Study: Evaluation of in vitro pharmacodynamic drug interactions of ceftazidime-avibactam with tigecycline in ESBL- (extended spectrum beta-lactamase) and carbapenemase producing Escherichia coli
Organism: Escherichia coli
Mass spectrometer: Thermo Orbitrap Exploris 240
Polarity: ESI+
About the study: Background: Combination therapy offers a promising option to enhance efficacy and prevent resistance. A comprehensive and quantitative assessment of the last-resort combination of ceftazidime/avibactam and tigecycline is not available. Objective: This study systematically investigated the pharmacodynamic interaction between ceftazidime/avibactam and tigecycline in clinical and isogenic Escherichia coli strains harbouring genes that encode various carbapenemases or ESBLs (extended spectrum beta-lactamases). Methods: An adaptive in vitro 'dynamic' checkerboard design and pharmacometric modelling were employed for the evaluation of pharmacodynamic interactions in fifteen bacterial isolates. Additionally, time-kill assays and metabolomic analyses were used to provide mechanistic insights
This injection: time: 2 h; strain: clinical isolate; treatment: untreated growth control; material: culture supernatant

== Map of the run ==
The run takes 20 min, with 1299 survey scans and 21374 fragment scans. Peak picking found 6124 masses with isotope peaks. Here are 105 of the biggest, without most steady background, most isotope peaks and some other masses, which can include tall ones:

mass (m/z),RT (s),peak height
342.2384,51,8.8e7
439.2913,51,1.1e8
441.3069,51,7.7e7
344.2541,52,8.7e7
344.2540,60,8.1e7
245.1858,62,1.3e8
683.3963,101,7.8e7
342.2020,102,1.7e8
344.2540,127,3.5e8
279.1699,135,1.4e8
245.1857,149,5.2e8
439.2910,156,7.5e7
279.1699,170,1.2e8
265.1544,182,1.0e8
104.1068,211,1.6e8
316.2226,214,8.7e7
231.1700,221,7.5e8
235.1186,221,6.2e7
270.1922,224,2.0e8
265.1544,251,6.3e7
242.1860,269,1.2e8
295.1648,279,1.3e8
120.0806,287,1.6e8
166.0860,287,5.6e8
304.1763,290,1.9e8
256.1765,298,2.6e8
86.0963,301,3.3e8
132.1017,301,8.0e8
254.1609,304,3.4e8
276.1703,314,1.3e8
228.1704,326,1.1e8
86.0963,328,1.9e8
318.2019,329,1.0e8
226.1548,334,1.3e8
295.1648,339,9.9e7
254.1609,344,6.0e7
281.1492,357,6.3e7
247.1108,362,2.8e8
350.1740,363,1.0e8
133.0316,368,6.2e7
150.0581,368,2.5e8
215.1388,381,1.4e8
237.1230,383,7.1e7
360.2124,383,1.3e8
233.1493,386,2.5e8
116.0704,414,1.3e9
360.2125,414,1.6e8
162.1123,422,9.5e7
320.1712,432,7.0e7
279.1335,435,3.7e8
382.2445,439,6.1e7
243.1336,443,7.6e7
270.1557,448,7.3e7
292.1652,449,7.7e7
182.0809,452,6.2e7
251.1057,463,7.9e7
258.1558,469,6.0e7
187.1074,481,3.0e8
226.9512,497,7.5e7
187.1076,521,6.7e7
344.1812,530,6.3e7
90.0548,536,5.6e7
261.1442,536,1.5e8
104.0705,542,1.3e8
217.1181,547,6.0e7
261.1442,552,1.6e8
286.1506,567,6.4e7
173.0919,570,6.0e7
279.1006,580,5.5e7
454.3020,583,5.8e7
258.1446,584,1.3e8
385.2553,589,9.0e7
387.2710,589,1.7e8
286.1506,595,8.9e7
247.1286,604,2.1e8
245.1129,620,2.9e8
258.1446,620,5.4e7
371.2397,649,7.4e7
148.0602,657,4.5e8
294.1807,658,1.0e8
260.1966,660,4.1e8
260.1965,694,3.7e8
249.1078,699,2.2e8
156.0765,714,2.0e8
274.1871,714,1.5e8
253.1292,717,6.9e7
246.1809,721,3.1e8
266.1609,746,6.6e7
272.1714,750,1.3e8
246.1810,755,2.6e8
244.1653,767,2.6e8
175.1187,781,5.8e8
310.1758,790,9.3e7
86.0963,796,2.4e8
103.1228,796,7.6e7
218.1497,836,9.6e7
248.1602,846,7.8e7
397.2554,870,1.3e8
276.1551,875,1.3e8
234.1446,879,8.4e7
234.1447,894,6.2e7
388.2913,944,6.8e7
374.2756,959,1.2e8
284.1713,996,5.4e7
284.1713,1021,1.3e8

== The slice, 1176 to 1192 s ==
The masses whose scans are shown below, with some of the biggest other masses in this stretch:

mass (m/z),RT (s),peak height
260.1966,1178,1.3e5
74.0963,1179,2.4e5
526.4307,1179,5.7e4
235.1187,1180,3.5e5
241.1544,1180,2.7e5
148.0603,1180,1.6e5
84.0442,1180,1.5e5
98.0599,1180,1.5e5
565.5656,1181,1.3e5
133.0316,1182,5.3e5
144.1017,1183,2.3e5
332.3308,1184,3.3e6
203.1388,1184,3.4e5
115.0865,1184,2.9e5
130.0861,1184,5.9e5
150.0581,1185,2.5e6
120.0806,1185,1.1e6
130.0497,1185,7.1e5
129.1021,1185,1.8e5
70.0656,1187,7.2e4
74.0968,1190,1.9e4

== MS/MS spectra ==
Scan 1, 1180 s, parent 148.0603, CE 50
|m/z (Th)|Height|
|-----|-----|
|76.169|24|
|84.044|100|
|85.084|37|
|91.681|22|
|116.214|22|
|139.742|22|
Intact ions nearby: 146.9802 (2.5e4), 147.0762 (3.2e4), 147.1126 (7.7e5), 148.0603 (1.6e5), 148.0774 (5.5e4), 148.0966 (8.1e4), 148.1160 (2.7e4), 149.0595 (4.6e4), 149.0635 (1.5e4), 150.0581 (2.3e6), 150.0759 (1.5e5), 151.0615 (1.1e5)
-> Tentatively glutamic acid, NC(CCC(=O)O)C(=O)O (C5H9NO4, [M+H]+). Much of the strong signal is not assigned to this ion. The spectrum may be mixed.

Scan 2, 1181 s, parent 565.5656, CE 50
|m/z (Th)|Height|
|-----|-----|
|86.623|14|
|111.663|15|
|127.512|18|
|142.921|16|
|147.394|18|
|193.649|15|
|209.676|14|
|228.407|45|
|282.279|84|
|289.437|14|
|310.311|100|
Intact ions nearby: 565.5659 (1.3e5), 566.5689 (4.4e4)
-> Ion formula probably C36H73N2O2+.
Fragment ions:
- 282.279: C18H36NO+
- 310.311: C20H40NO+
Chance of each structure for C36H72N2O2 [M+H]+:
- N-[2-(hexadecanoylamino)ethyl]octadecanamide, CCCCCCCCCCCCCCCCCC(=O)NCCNC(=O)CCCCCCCCCCCCCCC 37%
- none of these 63%

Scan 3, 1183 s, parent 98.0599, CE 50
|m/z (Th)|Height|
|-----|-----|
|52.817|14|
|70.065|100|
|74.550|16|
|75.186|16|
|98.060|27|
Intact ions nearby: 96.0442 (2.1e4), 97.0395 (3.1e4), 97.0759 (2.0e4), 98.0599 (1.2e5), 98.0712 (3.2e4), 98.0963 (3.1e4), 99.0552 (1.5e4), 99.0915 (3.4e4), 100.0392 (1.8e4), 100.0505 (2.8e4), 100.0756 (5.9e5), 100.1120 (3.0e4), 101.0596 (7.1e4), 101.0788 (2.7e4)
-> Ion formula C5H8NO+; adduct and structure open. A better scan would help confirm this.
Fragment ions:
- 70.065: C4H8N+ (loss of CO)
- 98.060: precursor
Chance of each structure for C5H9NO2 [M+H-H2O]+:
- Proline, O=C(O)C1CCCN1 25%
- none of these 75%

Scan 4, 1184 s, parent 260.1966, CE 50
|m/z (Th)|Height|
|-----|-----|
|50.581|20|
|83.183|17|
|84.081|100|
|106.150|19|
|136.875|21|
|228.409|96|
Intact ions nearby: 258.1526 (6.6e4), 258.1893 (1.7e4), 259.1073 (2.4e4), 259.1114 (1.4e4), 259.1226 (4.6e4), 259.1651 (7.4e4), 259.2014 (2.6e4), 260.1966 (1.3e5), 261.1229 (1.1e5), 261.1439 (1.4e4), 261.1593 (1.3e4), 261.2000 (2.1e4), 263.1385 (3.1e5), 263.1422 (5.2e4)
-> Ion formula C12H26N3O3+; adduct and structure open. A better scan would help confirm this. Much of the strong signal is not assigned to this ion.

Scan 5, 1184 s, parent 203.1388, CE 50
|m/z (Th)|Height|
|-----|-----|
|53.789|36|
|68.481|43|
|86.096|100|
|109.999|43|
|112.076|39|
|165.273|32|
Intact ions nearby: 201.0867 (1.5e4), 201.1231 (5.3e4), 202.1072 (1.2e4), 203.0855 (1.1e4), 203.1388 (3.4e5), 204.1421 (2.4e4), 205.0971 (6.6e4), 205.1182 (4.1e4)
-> Ion formula C9H19N2O3+; adduct and structure open.

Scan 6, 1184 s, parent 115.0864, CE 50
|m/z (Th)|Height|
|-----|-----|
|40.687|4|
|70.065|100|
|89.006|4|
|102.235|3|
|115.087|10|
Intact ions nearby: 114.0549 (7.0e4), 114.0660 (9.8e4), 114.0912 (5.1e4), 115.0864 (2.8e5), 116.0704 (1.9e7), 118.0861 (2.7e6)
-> Likely formula C5H10N2O ([M+H]+, ion C5H11N2O+). A better scan would help confirm this.
Fragment ions:
- 70.065: C4H8N+ (loss of CH3NO)
- 115.087: precursor
Chance of each structure for C5H10N2O [M+H]+:
- prolinamide, NC(=O)C1CCCN1 29%
- 3-aminopiperidin-2-one, NC1CCCNC1=O 3%
- none of these 68%

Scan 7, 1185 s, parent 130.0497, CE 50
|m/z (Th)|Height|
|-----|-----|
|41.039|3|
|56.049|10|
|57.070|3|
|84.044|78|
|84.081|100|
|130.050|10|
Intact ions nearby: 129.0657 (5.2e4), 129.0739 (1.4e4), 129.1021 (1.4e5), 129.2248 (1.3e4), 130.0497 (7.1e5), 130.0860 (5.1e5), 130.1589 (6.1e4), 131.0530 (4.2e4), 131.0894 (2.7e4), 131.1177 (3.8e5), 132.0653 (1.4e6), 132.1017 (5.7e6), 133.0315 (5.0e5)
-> Ion formula C5H8NO3+; adduct and structure open. May be an in-source fragment. Much of the strong signal is not assigned to this ion.

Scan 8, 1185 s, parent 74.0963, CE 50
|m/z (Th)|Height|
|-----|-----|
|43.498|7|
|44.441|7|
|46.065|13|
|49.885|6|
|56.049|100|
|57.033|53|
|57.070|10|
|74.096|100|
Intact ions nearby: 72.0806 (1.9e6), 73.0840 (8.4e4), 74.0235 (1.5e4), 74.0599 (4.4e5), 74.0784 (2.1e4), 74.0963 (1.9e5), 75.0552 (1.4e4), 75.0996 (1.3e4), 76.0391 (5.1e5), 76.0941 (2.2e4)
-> Likely formula C4H11N ([M+H]+, ion C4H12N+). The spectrum may be mixed.

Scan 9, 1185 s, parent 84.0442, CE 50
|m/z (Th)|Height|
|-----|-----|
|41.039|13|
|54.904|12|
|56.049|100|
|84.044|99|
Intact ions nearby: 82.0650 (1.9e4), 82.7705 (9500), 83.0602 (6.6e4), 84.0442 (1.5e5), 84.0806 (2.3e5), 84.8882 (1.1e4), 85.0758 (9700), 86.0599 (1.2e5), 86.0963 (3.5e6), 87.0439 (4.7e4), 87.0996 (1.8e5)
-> Likely formula C4H5NO ([M+H]+, ion C4H6NO+). The spectrum may be mixed.
Fragment ions:
- 41.039: C3H5+ (loss of HNCO)
- 56.049: C3H6N+ (loss of CO)
- 84.044: precursor

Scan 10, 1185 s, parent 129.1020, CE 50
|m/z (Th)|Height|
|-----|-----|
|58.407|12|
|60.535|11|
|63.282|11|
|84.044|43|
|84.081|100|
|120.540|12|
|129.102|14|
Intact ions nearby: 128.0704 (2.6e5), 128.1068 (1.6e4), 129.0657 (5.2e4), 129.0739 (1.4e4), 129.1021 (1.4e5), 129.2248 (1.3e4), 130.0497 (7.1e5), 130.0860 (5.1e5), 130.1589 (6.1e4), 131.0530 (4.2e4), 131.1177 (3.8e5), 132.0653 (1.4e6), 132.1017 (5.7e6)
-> Likely formula C6H12N2O ([M+H]+, ion C6H13N2O+).
Fragment ions:
- 84.044: C4H6NO+ (loss of C2H7N)
- 84.081: C5H10N+ (loss of CH3NO)
- 129.102: precursor

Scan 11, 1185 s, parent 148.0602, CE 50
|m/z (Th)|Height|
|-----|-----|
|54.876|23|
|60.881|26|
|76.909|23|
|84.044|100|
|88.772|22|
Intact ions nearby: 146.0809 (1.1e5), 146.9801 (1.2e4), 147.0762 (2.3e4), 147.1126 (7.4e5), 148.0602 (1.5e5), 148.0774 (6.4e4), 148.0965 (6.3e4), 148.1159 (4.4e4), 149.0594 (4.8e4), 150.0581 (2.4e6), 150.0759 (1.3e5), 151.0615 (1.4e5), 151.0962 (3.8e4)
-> Likely formula C5H9NO4 ([M+H]+, ion C5H10NO4+). A better scan would help confirm this. The spectrum may be mixed.
Fragment ions:
- 84.044: C4H6NO+ (loss of CH2O2 + H2O)
Chance of each structure for C5H9NO4 [M+H]+:
- glutamic acid, NC(CCC(=O)O)C(=O)O 39%
- 4-Hydroxyglutamate semialdehyde, NC(CC(O)C=O)C(=O)O 8%
- none of these 53%

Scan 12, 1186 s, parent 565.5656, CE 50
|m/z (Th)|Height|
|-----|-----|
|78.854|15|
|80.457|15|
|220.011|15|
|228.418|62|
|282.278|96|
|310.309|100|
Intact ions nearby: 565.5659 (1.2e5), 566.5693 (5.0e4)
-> Ion formula C36H73N2O2+; adduct and structure open. A better scan would help confirm this.

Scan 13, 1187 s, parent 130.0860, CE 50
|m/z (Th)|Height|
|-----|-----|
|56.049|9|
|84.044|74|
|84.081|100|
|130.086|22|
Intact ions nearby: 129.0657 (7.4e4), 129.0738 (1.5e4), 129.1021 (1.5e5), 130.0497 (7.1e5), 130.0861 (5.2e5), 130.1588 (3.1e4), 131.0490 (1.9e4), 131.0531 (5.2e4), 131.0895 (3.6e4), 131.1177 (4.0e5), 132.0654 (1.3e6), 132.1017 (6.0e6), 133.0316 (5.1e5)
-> Tentatively Pipecolic acid, O=C(O)C1CCCCN1 (C6H11NO2, [M+H]+). The spectrum may be mixed.
Fragment ions:
- 56.049: C3H6N+ (loss of C3H6O2)
- 84.044: C4H6NO+ (loss of C2H6O)
- 84.081: C5H10N+ (loss of CH2O2)
- 130.086: precursor
Chance of each structure for C6H11NO2 [M+H]+:
- Pipecolic acid, O=C(O)C1CCCCN1 70%
- none of these 30%

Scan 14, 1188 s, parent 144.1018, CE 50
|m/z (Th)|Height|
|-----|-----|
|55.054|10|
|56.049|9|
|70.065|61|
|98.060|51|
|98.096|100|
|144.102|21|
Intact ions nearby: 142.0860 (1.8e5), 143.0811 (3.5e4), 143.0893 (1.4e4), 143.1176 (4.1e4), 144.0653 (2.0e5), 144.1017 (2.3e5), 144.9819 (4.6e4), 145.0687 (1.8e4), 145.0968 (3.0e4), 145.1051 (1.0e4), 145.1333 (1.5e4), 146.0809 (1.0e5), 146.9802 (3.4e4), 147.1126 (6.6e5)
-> Ion formula C7H14NO2+; adduct and structure open. Class: Carboxylic acids and derivatives.
Fragment ions:
- 55.054: C4H7+ (loss of C3H7NO2)
- 56.049: C3H6N+ (loss of C4H8O2)
- 70.065: C4H8N+ (loss of C3H6O2)
- 98.060: C5H8NO+ (loss of C2H6O)
- 98.096: C6H12N+ (loss of CH2O2)
- 144.102: precursor

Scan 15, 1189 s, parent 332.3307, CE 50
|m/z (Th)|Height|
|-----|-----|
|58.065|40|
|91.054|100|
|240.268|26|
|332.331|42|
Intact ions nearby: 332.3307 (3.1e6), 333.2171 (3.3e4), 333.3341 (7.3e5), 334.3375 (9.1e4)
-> Ion formula C23H42N+; adduct and structure open.
Fragment ions:
- 58.065: C3H8N+
- 91.054: C7H7+
- 240.268: C16H34N+ (loss of C7H8)
- 332.331: precursor

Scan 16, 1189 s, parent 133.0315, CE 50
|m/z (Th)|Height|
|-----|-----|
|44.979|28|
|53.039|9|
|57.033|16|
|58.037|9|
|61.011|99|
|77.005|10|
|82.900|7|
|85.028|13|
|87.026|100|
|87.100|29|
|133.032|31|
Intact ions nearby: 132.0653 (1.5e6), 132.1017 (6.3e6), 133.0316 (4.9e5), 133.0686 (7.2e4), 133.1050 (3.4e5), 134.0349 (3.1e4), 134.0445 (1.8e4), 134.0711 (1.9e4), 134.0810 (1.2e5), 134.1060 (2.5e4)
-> Ion formula C5H9O2S+; adduct and structure open.
Fragment ions:
- 44.979: CHS+ (loss of C4H8O2)
- 53.039: C4H5+ (loss of CH4O2S)
- 57.033: C3H5O+ (loss of C2H4OS)
- 61.011: C2H5S+ (loss of C3H4O2)
- 77.005: C2H5OS+ (loss of C3H4O)
- 85.028: C4H5O2+ (loss of CH4S)
- 87.026: C4H7S+ (loss of CH2O2)
- 133.032: precursor

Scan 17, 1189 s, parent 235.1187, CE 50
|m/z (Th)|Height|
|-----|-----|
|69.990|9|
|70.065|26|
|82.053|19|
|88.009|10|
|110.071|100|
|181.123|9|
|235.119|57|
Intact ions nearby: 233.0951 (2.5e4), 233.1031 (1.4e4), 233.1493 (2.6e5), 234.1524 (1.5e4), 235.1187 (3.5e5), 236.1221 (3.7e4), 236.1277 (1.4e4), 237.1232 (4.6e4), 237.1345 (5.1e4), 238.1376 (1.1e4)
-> Ion formula C11H15N4O2+; adduct and structure open. Class: Carboxylic acids and derivatives.
Fragment ions:
- 70.065: C4H8N+
- 110.071: C5H8N3+
- 235.119: precursor

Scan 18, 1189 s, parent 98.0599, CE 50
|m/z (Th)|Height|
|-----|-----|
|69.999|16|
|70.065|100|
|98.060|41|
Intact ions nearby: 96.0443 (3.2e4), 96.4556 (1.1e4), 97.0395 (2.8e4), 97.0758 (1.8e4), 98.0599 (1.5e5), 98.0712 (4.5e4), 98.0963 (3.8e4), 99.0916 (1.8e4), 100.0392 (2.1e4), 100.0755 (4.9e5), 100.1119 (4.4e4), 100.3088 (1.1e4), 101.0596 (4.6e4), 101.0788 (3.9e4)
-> Ion formula C5H8NO+; adduct and structure open.
Fragment ions:
- 70.065: C4H8N+ (loss of CO)
- 98.060: precursor
Chance of each structure:
- Proline, O=C(O)C1CCCN1 as [M+H-H2O]+ 9%
- 3-prop-2-enylaziridin-2-one, C=CCC1NC1=O as [M+H]+ 4%
- none of these 87%

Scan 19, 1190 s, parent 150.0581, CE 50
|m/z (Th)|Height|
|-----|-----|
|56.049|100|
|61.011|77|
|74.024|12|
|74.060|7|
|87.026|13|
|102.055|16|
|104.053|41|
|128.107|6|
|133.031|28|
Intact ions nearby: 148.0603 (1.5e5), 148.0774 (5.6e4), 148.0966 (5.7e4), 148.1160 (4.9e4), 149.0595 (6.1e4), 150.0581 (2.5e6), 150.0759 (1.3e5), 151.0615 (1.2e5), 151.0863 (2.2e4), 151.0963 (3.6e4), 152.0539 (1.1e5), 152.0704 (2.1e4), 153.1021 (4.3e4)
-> Level 2: Methionine | C5H11NO2S | [M+H]+ | CSCCC(N)C(=O)O.
Fragment ions:
- 56.049: C3H6N+ (loss of C2H6O2S)
- 61.011: C2H5S+ (loss of C3H7NO2)
- 74.024: C2H4NO2+ (loss of C3H8S)
- 74.060: C3H8NO+ (loss of C2H4OS)
- 87.026: C4H7S+ (loss of CH5NO2)
- 102.055: C4H8NO2+ (loss of CH4S)
- 104.053: C4H10NS+ (loss of CH2O2)
- 133.031: C5H9O2S+ (loss of NH3)

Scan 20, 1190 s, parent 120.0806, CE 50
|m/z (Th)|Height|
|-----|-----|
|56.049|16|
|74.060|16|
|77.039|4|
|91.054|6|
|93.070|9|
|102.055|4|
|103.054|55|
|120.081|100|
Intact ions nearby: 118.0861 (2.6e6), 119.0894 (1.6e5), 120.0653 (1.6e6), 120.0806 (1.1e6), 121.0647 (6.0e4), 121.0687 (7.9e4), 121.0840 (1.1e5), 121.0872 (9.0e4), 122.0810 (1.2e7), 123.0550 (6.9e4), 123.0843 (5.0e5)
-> Ion formula C8H10N+; adduct and structure open. May be an in-source fragment.
Fragment ions:
- 56.049: C3H6N+ (loss of C5H4)
- 77.039: C6H5+ (loss of C2H5N)
- 91.054: C7H7+ (loss of CH3N)
- 93.070: C7H9+ (loss of HCN)
- 103.054: C8H7+ (loss of NH3)
- 120.081: precursor

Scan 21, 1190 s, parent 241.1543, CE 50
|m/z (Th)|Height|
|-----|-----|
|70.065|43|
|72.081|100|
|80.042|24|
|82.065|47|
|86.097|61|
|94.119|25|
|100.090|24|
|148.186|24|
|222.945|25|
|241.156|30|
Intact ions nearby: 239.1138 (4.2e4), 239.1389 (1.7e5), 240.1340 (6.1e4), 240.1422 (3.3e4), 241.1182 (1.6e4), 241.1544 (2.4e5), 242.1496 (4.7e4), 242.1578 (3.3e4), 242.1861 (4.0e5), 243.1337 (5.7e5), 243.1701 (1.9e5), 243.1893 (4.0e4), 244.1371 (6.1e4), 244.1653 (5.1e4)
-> Ion formula C12H21N2O3+; adduct and structure open. Class: Carboxylic acids and derivatives.
Fragment ions:
- 70.065: C4H8N+
- 72.081: C4H10N+
- 82.065: C5H8N+
- 86.097: C5H12N+
- 241.156: precursor

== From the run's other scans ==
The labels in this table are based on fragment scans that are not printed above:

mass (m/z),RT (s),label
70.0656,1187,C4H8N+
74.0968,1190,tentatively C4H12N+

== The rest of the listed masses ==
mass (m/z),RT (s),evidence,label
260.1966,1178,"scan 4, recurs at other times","probably C12H26N3O3+ (the spectrum may be mixed) (perhaps background, or a peak's tail)"
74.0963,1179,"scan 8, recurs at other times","probably C4H11N [M+H]+ (the spectrum may be mixed) (perhaps background, or a peak's tail)"
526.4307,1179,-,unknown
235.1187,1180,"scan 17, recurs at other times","C11H15N4O2+ (perhaps background, or a peak's tail)"
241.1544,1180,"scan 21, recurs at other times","C12H21N2O3+ (perhaps background, or a peak's tail)"
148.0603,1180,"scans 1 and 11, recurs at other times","tentatively glutamic acid, C5H9NO4 [M+H]+ (the spectrum may be mixed) (perhaps background, or a peak's tail)"
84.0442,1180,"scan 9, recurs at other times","probably C4H5NO [M+H]+ (the spectrum may be mixed) (perhaps background, or a peak's tail)"
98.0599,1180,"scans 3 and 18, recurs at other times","probably C5H8NO+ (perhaps background, or a peak's tail)"
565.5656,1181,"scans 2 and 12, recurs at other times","tentatively C36H73N2O2+ (perhaps background, or a peak's tail)"
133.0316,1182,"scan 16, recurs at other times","C5H9O2S+ (perhaps background, or a peak's tail)"
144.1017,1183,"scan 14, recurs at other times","C7H14NO2+ (perhaps background, or a peak's tail)"
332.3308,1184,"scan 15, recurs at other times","C23H42N+ (perhaps background, or a peak's tail)"
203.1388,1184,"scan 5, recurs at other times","probably C9H19N2O3+ (perhaps background, or a peak's tail)"
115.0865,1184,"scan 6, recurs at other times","probably C5H10N2O [M+H]+ (perhaps background, or a peak's tail)"
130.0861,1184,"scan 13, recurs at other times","tentatively Pipecolic acid, C6H11NO2 [M+H]+ (the spectrum may be mixed) (perhaps background, or a peak's tail)"
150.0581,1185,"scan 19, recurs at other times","putatively Methionine, C5H11NO2S [M+H]+ (perhaps background, or a peak's tail)"
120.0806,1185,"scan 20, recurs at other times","C8H10N+ (perhaps background, or a peak's tail)"
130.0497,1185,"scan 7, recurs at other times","probably C5H8NO3+ (the spectrum may be mixed) (perhaps background, or a peak's tail)"
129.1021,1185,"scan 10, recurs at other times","probably C6H12N2O [M+H]+ (perhaps background, or a peak's tail)"